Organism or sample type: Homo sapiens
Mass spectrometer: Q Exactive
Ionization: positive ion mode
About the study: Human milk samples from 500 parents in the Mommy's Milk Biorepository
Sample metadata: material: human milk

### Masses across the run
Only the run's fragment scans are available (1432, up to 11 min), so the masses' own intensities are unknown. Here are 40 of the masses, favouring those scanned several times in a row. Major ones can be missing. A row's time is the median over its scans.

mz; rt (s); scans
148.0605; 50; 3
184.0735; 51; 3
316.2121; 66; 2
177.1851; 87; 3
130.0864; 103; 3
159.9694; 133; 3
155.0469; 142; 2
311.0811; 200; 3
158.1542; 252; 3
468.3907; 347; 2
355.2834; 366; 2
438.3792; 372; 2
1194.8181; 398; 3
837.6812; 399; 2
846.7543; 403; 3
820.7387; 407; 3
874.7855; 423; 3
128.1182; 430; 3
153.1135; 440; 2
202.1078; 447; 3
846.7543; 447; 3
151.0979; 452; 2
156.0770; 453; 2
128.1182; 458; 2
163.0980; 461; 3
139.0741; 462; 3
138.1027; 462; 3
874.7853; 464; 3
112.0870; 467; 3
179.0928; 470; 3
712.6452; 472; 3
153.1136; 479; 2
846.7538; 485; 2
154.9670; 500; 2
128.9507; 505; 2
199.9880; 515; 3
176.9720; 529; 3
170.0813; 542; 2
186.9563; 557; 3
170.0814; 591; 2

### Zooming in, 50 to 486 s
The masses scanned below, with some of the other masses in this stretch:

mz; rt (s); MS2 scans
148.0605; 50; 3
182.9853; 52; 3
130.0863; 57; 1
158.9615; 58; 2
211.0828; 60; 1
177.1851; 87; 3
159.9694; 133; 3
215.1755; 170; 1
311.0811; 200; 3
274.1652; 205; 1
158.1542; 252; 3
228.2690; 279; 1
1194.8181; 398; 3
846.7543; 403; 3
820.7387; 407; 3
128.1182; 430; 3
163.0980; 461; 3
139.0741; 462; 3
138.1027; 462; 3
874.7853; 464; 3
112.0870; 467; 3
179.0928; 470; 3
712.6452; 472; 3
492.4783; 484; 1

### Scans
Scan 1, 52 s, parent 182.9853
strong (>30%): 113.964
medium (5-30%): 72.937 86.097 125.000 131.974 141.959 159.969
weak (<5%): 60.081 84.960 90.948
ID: Likely inorganic or metal-containing ion. (p = 0.80)

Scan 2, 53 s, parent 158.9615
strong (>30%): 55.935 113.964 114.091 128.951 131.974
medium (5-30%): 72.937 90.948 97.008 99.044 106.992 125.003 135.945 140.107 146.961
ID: Likely salt cluster ion. (p = 0.80)

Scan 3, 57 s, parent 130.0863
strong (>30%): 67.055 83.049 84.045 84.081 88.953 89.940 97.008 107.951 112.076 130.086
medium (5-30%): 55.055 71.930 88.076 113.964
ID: Likely formula C6H11NO2 ([M+H]+, ion C6H12NO2+). (p = 0.76).
Fragment ions: 130.086 = C6H12NO2+ (precursor); 112.076 = C6H10NO+ (H2O lost); 88.076 = C4H10NO+ (C2H2O lost); 84.081 = C5H10N+ (CH2O2 lost); 84.045 = C4H6NO+ (C2H6O lost); 83.049 = C5H7O+ (CH5NO lost); 67.055 = C5H7+ (CH5NO2 lost); 55.055 = C4H7+ (C2H5NO2 lost)

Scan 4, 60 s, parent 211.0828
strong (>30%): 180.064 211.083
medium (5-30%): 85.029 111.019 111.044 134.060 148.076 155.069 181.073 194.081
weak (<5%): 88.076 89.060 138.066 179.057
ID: Likely formula C8H10N4O3 ([M+H]+, ion C8H11N4O3+). (p = 0.90). Class: Imidazopyrimidines.
Possible structures for C8H10N4O3 [M+H]+ (probability): COn1c(=O)c2c(ncn2C)n(C)c1=O (in silico) (0.13); 1-methoxy-3,8-dimethyl-7H-purine-2,6-dione, COn1c(=O)c2[nH]c(C)nc2n(C)c1=O (0.04); 6-methoxy-1,4-dimethylpyrazolo[4,5-d]pyrimidine-5,7-dione, COn1c(=O)c2c(cnn2C)n(C)c1=O (0.04); 5-methoxy-1,7-dimethylpyrazolo[5,4-d]pyrimidine-4,6-dione, COn1c(=O)c2cnn(C)c2n(C)c1=O (0.03); COn1cnc2c1c(=O)n(C)c(=O)n2C (in silico) (0.03); not listed (0.73)
Fragment ions: 211.083 = C8H11N4O3+ (precursor); 181.073 = C7H9N4O2+ (CH2O lost); 180.064 = C7H8N4O2+•; 179.057 = C7H7N4O2+ (CH4O lost); 138.066 = C6H8N3O+ (C2H3NO2 lost); 111.044 = C6H7O2+ (C2H4N4O lost); 111.019 = C4H3N2O2+ (C4H8N2O lost); 89.060 = C4H9O2+ (C4H2N4O lost); 85.029 = C4H5O2+ (C4H6N4O lost)

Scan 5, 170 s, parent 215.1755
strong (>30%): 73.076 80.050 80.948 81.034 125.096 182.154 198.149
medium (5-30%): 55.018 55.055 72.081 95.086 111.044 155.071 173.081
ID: Likely formula C11H22N2O2 ([M+H]+, ion C11H23N2O2+). (p = 0.93).
Possible structures for C11H22N2O2 [M+H]+ (probability): N-(3-aminopropyl)-N-hydroxyoct-2-enamide, CCCCCC=CC(=O)N(O)CCCN (0.13); not listed (0.87)
Fragment ions: 198.149 = C11H20NO2+ (NH3 lost); 125.096 = C8H13O+ (C3H10N2O lost); 111.044 = C6H7O2+; 95.086 = C7H11+ (C4H12N2O2 lost); 81.034 = C5H5O+; 80.050 = C5H6N+; 73.076 = C3H9N2+ (C8H14O2 lost); 72.081 = C4H10N+ (C7H13NO2 lost); 55.055 = C4H7+ (C7H16N2O2 lost); 55.018 = C3H3O+ (C8H20N2O lost)

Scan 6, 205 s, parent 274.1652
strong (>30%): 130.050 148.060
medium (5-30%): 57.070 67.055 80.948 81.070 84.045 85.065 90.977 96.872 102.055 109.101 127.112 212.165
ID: [M+H]+, C13H23NO5, CCCCCCCC(=O)NC(CCC(=O)O)C(=O)O, Glu-C8:0 [level 2].
Fragment ions: 148.060 = C5H10NO4+ (piece *NC(CCC(=O)O)C(=O)O); 130.050 = C5H8NO3+ (C8H16O2 lost); 127.112 = C8H15O+ (piece *C(=O)CCCCCCC); 109.101 = C8H13+ (C5H11NO5 lost); 102.055 = C4H8NO2+ (C9H16O3 lost); 84.045 = C4H6NO+ (C9H18O4 lost); 67.055 = C5H7+; 57.070 = C4H9+ (piece *CCCC)

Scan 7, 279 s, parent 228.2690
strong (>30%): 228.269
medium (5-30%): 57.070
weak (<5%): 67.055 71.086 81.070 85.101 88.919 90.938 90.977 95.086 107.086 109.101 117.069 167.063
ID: Ion formula C15H34N+; adduct and structure open. (p = 1.00).
Fragment ions: 228.269 = C15H34N+ (precursor); 85.101 = C6H13+ (C9H21N lost); 71.086 = C5H11+ (C10H23N lost); 57.070 = C4H9+ (C11H25N lost)

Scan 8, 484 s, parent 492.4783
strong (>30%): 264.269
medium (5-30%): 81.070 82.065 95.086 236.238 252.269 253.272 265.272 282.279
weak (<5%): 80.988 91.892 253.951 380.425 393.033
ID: Level 3: Cer 18:1;O2/14:0 | C32H63NO3 | [M+H-H2O]+.
Fragment ions: 380.425 = C26H54N+ (C6H8O2 lost); 282.279 = C18H36NO+; 264.269 = C18H34N+; 252.269 = C17H34N+; 236.238 = C16H30N+; 95.086 = C7H11+; 82.065 = C5H8N+; 81.070 = C6H9+

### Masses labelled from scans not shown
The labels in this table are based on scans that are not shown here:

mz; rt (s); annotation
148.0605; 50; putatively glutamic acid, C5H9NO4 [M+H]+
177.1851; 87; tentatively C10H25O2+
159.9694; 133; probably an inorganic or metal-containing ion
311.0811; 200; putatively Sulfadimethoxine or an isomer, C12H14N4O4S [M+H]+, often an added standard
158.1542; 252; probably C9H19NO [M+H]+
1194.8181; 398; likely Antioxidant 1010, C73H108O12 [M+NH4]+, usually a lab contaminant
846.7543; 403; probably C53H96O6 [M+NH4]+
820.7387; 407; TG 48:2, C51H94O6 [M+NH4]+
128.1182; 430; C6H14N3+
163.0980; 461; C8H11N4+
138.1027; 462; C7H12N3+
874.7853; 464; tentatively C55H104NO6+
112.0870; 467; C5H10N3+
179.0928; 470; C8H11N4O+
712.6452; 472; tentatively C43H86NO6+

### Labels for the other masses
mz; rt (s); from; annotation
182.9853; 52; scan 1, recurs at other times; probably an inorganic or metal-containing ion (perhaps background, or a peak's tail)
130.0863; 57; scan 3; probably C6H11NO2 [M+H]+
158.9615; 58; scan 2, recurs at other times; probably a salt cluster ion (perhaps background, or a peak's tail)
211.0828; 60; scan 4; probably C8H10N4O3 [M+H]+
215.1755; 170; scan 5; probably C11H22N2O2 [M+H]+
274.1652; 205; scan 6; putatively Glu-C8:0, C13H23NO5 [M+H]+
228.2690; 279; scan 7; C15H34N+
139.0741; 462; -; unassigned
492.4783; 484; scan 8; Cer 18:1;O2/14:0, C32H63NO3 [M+H-H2O]+